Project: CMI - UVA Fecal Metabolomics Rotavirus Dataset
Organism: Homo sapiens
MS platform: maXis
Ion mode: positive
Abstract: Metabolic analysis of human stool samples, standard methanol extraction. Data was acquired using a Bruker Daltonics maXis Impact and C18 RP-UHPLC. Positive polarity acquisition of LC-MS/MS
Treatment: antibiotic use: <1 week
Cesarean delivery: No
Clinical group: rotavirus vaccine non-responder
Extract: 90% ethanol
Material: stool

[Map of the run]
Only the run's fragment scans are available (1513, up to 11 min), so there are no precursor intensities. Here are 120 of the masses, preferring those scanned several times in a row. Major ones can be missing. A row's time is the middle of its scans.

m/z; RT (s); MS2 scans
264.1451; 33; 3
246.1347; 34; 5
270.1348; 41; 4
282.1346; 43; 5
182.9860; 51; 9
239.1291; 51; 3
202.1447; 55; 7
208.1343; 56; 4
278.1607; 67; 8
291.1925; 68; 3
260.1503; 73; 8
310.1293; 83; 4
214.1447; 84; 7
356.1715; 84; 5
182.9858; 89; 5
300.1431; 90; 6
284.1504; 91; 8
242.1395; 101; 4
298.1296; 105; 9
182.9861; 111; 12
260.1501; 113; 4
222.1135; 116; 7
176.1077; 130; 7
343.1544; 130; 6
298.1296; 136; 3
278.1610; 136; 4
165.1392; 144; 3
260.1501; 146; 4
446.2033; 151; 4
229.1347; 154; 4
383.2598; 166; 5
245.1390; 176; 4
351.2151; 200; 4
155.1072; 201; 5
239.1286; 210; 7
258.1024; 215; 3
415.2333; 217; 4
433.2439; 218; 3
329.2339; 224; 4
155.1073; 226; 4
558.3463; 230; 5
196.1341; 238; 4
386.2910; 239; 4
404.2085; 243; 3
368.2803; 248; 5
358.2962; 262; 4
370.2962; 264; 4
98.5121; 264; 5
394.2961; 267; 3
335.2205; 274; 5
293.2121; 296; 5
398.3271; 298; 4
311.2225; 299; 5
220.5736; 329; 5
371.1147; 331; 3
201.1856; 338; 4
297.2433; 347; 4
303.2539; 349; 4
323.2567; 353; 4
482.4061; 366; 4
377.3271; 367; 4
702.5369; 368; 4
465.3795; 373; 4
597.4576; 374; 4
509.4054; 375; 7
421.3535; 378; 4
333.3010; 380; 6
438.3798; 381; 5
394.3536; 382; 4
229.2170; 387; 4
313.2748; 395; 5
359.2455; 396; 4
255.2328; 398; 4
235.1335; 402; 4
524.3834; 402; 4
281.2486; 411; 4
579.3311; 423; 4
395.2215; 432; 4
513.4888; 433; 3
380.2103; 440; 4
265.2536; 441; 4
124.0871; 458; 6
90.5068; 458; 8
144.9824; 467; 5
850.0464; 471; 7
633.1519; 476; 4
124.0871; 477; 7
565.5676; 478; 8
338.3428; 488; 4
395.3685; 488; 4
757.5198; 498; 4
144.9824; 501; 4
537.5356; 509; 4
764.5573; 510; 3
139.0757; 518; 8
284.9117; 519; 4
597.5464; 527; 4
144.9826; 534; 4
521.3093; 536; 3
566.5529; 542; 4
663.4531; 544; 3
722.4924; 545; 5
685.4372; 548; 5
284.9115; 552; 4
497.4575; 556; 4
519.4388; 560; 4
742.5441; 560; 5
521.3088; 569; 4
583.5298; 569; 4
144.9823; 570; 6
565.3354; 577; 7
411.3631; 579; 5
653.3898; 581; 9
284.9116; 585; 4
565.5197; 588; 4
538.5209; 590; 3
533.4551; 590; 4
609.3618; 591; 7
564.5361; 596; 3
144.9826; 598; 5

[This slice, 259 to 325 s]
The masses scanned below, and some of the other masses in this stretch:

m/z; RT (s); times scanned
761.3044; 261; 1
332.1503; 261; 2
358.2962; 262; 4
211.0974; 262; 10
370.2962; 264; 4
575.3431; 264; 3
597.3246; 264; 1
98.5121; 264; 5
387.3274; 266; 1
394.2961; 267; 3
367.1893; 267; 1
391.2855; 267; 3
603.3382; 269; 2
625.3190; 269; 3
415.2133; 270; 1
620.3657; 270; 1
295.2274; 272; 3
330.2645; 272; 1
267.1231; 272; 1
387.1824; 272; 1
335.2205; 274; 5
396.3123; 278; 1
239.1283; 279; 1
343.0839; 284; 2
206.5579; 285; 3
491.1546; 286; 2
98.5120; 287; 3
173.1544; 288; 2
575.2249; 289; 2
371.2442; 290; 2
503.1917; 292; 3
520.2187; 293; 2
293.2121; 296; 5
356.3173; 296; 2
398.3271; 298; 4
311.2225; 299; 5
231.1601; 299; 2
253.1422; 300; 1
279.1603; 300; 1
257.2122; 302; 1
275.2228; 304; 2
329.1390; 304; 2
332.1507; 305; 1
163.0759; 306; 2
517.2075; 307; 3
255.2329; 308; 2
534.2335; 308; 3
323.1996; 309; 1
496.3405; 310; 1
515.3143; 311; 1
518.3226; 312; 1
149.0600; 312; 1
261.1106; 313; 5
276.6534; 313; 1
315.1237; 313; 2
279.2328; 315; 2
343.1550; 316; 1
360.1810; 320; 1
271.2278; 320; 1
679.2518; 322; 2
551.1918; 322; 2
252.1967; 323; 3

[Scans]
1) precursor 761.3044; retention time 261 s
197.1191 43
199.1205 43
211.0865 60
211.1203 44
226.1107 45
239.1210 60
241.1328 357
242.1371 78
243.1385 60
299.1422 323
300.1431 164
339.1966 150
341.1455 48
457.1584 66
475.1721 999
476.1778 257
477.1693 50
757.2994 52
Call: Best ion formula, uncertain: C39H45N4O12+. (p = 0.61).
Ranked candidates for C39H44N4O12 [M+H]+: Bilirubin glucuronide, C=CC1=C(C)C(=Cc2[nH]c(Cc3[nH]c(C=C4NC(=O)C(C)=C4C=C)c(C)c3CCC(=O)O)c(CCC(=O)OC3OC(C(=O)O)C(O)C(O)C3O)c2C)NC1=O 0.16 | C=CC1=C(C)C(=Cc2[nH]c(Cc3c(CCC(=O)O)c(C)c(C=C4NC(=O)C(C)=C4C=C)n3C3OC(C(=O)O)C(O)C(O)C3O)c(CCC(=O)O)c2C)NC1=O (in silico) 0.06 | mono(glucosyluronic acid)bilirubin, C=CC1=C(C)C(=Cc2[nH]c(Cc3[nH]c(C=C4NC(=O)C(C)=C4C=C)c(C)c3CCC(=O)OC3OC(C(=O)O)C(O)C(O)C3O)c(CCC(=O)O)c2C)NC1=O 0.05 | C=CC1=C(C)C(=Cc2[nH]c(Cc3[nH]c(C=C4NC(=O)C(C)=C4C=C)c(C)c3CCC(=O)O)c(CCC(=O)OC3C(O)C(O)OC(C(=O)O)C3O)c2C)NC1=O 0.03 | not listed 0.70

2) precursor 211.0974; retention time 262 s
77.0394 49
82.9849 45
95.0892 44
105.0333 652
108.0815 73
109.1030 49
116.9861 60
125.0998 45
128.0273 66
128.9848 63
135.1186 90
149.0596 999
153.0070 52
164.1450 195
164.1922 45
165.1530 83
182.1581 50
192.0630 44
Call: C11H15O4+; most likely C11H14O4 as [M+H]+. No structure assigned. (p = 0.94). Class: Benzene and substituted derivatives.
Ranked candidates for C11H14O4 [M+H]+: 2-(2-Hydroxyethoxy)ethyl benzoate, O=C(OCCOCCO)c1ccccc1 0.38 | 2-(methoxymethoxy)ethyl benzoate, COCOCCOC(=O)c1ccccc1 0.19 | not listed 0.43

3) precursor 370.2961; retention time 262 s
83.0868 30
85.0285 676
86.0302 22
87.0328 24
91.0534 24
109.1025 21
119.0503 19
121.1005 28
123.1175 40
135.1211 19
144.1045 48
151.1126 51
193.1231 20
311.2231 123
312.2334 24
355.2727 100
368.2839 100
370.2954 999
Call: Fragments: 311.2231 C18H31O4+, 151.1126 C10H15O+, 85.0285 C4H5O2+. The ion is C21H40NO4+. (p = 0.99)

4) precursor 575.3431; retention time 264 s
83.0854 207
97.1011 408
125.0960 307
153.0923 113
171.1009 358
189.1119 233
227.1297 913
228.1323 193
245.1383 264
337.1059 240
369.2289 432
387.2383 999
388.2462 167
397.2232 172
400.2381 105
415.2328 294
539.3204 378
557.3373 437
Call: C29H51O11+; most likely C29H50O11 as [M+H]+. No structure assigned. (p = 0.92) Class: Glycerolipids.

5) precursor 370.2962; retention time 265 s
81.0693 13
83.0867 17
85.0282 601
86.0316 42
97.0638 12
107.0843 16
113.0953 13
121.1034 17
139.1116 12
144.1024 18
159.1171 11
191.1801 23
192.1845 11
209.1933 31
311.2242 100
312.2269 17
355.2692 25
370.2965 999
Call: Lipid: CAR 14:1 (C21H39NO4, [M+H]+).

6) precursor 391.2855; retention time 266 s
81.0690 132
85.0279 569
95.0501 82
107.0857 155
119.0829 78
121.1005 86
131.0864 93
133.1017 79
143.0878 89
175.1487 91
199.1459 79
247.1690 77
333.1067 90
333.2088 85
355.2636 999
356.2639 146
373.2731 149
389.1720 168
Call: The ion is C24H39O4+. (p = 1.00) Class: Steroids and steroid derivatives.

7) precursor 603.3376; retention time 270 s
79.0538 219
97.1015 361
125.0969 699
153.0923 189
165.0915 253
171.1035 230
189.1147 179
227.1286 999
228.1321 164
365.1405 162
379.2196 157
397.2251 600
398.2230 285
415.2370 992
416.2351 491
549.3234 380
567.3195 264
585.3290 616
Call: Best ion formula, uncertain: C30H51O12+. Another ion of the same compound would help confirm this.

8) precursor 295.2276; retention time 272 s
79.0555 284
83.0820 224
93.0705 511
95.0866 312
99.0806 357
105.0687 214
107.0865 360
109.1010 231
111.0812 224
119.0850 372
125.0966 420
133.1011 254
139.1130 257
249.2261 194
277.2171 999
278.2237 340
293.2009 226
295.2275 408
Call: The ion is C18H31O3+. (p = 1.00)

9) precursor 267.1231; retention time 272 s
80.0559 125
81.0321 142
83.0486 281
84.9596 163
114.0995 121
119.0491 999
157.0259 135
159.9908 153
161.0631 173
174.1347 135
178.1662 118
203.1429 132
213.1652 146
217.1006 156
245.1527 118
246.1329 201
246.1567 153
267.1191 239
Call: Fragment formulas: 119.0491 C8H7O+, 83.0486 C5H7O+. Best ion formula, uncertain: C14H19O5+. Some main peaks are unassigned, so the spectrum may be mixed.

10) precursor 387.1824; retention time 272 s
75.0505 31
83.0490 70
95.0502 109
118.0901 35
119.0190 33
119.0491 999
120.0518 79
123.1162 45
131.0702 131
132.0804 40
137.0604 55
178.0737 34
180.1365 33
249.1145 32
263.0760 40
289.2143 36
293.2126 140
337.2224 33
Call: Best ion formula, uncertain: C22H27O6+. A better scan would help confirm this. (p = 0.79)

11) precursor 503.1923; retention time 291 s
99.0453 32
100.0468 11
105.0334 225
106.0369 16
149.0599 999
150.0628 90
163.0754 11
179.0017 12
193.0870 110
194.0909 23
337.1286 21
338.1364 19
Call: Peaks explained: 193.0870 C11H13O3+, 149.0599 C9H9O2+, 105.0334 C7H5O+. The ion is C26H31O10+. (p = 0.99) Class: Benzene and substituted derivatives.

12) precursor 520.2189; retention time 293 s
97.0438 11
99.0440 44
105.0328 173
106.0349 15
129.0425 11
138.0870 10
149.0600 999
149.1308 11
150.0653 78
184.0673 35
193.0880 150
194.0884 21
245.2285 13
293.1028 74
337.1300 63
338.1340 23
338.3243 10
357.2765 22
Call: C26H34NO10+; most likely C26H30O10 as [M+NH4]+. No structure assigned. (p = 0.97). Class: Benzene and substituted derivatives.
Ranked candidates for C26H30O10 [M+NH4]+: O=C(CCC(=O)OCCOCCOC(=O)c1ccccc1)OCCOCCOC(=O)c1ccccc1 (in silico) 0.23 | not listed 0.77

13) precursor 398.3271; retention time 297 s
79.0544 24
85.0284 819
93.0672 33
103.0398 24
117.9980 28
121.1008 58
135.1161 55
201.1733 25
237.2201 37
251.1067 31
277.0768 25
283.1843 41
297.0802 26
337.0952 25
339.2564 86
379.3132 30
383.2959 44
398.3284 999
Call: Peaks explained: 121.1008 C9H13+, 85.0284 C4H5O2+. The ion is C23H44NO4+. (p = 0.97) Class: Fatty Acyls.

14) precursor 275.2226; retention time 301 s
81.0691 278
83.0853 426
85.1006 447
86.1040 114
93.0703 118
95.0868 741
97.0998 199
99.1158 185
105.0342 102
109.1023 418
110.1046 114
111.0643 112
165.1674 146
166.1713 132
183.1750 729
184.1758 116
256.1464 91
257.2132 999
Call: The ion is C15H31O4+. A better scan would help confirm this.

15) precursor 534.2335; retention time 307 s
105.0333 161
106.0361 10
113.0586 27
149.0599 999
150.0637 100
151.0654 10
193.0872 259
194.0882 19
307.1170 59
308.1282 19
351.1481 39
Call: Fragment formulas: 307.1170 C16H19O6+, 193.0872 C11H13O3+, 149.0599 C9H9O2+, 105.0333 C7H5O+. C27H36NO10+; most likely C27H32O10 as [M+NH4]+. No structure assigned. (p = 0.98). Class: Benzene and substituted derivatives.
Ranked candidates for C27H32O10 [M+NH4]+: O=C(CCCC(=O)OCCOCCOC(=O)c1ccccc1)OCCOCCOC(=O)c1ccccc1 (in silico) 0.20 | not listed 0.80

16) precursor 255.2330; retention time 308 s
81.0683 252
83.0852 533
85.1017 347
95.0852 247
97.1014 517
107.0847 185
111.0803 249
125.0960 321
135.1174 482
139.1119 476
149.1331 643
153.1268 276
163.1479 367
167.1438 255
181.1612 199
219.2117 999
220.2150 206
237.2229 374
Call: Assigned product ions: 219.2117 C16H27+, 139.1119 C9H15O+, 135.1174 C10H15+, 97.1014 C7H13+, 85.1017 C6H13+, 83.0852 C6H11+. The ion is C16H31O2+. (p = 1.00) Class: Fatty Acyls.

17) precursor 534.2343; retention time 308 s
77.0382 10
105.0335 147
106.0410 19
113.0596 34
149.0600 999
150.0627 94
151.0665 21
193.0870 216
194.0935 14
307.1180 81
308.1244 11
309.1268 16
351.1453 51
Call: C27H36NO10+; most likely C27H32O10 as [M+NH4]+. No structure assigned. (p = 0.98). Class: Benzene and substituted derivatives.
Ranked candidates for C27H32O10 [M+NH4]+: O=C(CCCC(=O)OCCOCCOC(=O)c1ccccc1)OCCOCCOC(=O)c1ccccc1 (in silico) 0.20 | not listed 0.80

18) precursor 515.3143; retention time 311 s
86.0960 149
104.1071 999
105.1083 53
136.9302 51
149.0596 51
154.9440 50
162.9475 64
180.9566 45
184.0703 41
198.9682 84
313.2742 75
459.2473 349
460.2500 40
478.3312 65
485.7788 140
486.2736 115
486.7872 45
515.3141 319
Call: Small ions: 104.1071 C5H14NO+, 86.0960 C5H12N+. Possible markers: 104.1071 (choline). No confident formula. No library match.

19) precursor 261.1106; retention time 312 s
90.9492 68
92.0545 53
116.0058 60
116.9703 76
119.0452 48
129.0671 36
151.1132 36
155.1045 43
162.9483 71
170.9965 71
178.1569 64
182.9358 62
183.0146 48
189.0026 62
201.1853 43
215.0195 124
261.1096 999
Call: Losses from the precursor: C5H8O4 to 129.0671. Best ion formula, uncertain: C13H18NaO4+. A better scan would help confirm this.

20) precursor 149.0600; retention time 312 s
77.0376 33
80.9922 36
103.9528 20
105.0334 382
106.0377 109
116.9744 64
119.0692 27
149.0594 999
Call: Tentatively Cinnamic acid, O=C(O)C=Cc1ccccc1 (C9H8O2, [M+H]+). (p = 0.61).
Ranked candidates for C9H8O2 [M+H]+: Cinnamic acid, O=C(O)C=Cc1ccccc1 0.61 | Vinyl benzoate, C=COC(=O)c1ccccc1 0.07 | not listed 0.32

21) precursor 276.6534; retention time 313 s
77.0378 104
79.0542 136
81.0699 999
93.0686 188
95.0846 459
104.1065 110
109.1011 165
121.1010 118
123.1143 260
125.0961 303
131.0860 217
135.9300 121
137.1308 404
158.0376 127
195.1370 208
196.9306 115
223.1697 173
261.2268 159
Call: No confident formula. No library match.

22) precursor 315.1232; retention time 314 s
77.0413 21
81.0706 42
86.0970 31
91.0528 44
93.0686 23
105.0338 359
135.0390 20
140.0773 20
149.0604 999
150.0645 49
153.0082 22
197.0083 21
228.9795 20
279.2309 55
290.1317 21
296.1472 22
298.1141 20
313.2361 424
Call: Best ion formula, uncertain: C18H19O5+. A better scan would help confirm this. (p = 0.89).
Ranked candidates for C18H18O5 [M+H]+: Diethylene glycol dibenzoate, O=C(OCCOCCOC(=O)c1ccccc1)c1ccccc1 0.14 | not listed 0.86

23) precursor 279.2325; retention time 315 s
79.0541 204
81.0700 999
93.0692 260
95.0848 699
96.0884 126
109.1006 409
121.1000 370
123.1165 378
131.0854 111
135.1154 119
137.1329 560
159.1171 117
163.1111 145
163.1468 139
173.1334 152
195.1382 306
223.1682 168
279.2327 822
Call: The ion is C18H31O2+. A better scan would help confirm this. (p = 0.98)

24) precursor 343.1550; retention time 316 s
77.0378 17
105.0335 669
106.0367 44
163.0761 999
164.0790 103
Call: [M+H]+ of C20H22O5; probably Di(propylene glycol) dibenzoate, CC(COCC(C)OC(=O)c1ccccc1)OC(=O)c1ccccc1 or a near isomer. (p = 0.84). Class: Benzene and substituted derivatives.
Ranked candidates for C20H22O5 [M+H]+: Di(propylene glycol) dibenzoate, CC(COCC(C)OC(=O)c1ccccc1)OC(=O)c1ccccc1 0.31 | 2-(2-benzoyloxypropoxy)propyl benzoate, CC(COC(=O)c1ccccc1)OCC(C)OC(=O)c1ccccc1 0.11 | 3-(3-benzoyloxypropoxy)propyl benzoate, O=C(OCCCOCCCOC(=O)c1ccccc1)c1ccccc1 0.10 | 2-(1-benzoyloxypropan-2-yloxy)propyl benzoate, CC(COC(=O)c1ccccc1)OC(C)COC(=O)c1ccccc1 0.09 | not listed 0.39

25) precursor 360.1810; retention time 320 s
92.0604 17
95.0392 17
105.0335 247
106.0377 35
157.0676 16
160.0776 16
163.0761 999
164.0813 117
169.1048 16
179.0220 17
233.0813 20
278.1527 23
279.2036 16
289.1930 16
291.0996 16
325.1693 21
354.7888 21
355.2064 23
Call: Appears at about the same time as scan 24, and together they fit one molecule, C20H22O5, as [M+H]+ there and [M+NH4]+ here. [M+NH4]+ of C20H22O5; a weak lead is Di(propylene glycol) dibenzoate, CC(COCC(C)OC(=O)c1ccccc1)OC(=O)c1ccccc1 or something close to it. A better scan would help confirm this. (p = 0.54).
Ranked candidates for C20H22O5 [M+NH4]+: Di(propylene glycol) dibenzoate, CC(COCC(C)OC(=O)c1ccccc1)OC(=O)c1ccccc1 0.23 | 3-(2-benzoyloxypropoxy)propyl benzoate, CC(COCCCOC(=O)c1ccccc1)OC(=O)c1ccccc1 0.05 | not listed 0.72

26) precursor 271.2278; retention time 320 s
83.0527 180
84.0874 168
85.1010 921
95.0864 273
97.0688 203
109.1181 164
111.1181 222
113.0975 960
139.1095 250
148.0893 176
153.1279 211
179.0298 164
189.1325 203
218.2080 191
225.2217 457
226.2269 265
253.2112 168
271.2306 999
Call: Losses from the precursor: CH2O2 to 225.2217. Small ions: 153.1279 C10H17O+, 85.1010 C6H13+. No confident formula. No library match.

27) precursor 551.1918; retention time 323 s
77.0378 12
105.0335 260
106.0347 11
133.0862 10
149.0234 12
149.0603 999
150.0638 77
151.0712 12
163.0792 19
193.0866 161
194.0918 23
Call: The ion is C30H31O10+. (p = 0.99) Class: Benzene and substituted derivatives.

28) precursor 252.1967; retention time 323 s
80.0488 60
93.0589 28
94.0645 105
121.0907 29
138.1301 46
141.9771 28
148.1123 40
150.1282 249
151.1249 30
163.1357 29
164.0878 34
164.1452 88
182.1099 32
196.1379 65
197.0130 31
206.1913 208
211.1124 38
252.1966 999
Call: Assigned ions: 206.1913 C14H24N+, 150.1282 C10H16N+, 148.1123 C10H14N+, 94.0645 C6H8N+, 80.0488 C5H6N+. The ion is C15H26NO2+. (p = 0.99) Class: Carboxylic acids and derivatives.

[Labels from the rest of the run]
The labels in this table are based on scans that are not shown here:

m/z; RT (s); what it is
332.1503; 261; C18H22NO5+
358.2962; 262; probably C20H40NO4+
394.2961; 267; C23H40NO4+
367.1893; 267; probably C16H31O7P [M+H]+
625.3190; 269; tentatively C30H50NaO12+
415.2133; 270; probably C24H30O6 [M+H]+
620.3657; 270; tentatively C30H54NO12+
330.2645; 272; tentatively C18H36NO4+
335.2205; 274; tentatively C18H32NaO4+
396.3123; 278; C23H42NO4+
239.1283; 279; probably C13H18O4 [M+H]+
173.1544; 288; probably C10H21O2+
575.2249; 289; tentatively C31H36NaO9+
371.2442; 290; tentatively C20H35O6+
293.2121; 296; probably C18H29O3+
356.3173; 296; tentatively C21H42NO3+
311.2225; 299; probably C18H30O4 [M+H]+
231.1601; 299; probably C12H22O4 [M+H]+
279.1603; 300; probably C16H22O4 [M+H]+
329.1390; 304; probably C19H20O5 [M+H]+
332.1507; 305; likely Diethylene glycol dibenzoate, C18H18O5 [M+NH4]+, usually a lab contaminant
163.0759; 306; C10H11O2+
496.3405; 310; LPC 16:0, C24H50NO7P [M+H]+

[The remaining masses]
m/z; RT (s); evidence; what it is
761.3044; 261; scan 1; tentatively C39H45N4O12+
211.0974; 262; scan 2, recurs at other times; probably C11H14O4 [M+H]+ (perhaps background, or a peak's tail)
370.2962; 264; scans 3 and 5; CAR 14:1, C21H39NO4 [M+H]+
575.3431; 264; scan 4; probably C29H50O11 [M+H]+
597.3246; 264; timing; probably [M+Na]+ of the molecule that gives 575.3431 (C29H50O11)
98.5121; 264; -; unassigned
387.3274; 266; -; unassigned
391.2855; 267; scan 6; C24H39O4+
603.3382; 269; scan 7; tentatively C30H51O12+
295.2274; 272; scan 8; C18H31O3+
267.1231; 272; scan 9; tentatively C14H19O5+ (the spectrum may be mixed)
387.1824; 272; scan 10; tentatively C22H27O6+
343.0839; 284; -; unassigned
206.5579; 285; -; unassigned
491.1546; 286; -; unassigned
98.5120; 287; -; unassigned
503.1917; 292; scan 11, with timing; probably [M+H]+ of the molecule that gives 520.2187 (C26H30O10)
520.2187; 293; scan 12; probably C26H30O10 [M+NH4]+
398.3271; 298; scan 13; C23H44NO4+
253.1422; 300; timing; probably [M+Na]+ of the molecule that gives 231.1601 (C12H22O4)
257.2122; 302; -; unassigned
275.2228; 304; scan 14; probably C15H31O4+
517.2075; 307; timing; probably [M+H]+ of the molecule that gives 534.2335 (C27H32O10)
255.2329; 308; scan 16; C16H31O2+
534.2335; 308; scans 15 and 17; probably C27H32O10 [M+NH4]+
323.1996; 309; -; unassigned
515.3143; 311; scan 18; unassigned
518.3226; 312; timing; probably [M+Na]+ of the molecule that gives 496.3405 (LPC 16:0)
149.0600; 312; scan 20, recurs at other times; tentatively Cinnamic acid, C9H8O2 [M+H]+ (perhaps background, or a peak's tail)
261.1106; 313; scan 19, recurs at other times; tentatively C13H18NaO4+ (perhaps background, or a peak's tail)
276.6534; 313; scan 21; unassigned
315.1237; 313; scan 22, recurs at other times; tentatively C18H19O5+ (perhaps background, or a peak's tail)
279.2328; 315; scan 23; probably C18H31O2+
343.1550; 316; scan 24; likely Di(propylene glycol) dibenzoate or an isomer, C20H22O5 [M+H]+, usually a lab contaminant
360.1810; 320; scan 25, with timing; probably [M+NH4]+ of the molecule that gives 343.1550 (likely Di(propylene glycol) dibenzoate or an isomer), usually a lab contaminant
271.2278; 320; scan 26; unassigned
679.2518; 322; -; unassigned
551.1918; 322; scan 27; C30H31O10+
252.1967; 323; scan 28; C15H26NO2+

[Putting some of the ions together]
- At 264 s, 2 masses probably come from one molecule, C29H50O11: 575.3431 [M+H]+ and 597.3246 [M+Na]+.
- At 293 s, 2 masses probably come from one molecule, C26H30O10: 520.2187 [M+NH4]+ and 503.1917 [M+H]+.
- At 299 s, 2 masses probably come from one molecule, C12H22O4: 231.1601 [M+H]+ and 253.1422 [M+Na]+.
- At 308 s, 2 masses probably come from one molecule, C27H32O10: 534.2335 [M+NH4]+ and 517.2075 [M+H]+.
- At 310 s, 2 masses probably come from one molecule, LPC 16:0 (C24H50NO7P): 496.3405 [M+H]+ and 518.3226 [M+Na]+.
- At 316 s, 2 masses probably come from one molecule, likely Di(propylene glycol) dibenzoate or an isomer (C20H22O5), usually a lab contaminant: 343.1550 [M+H]+ and 360.1810 [M+NH4]+.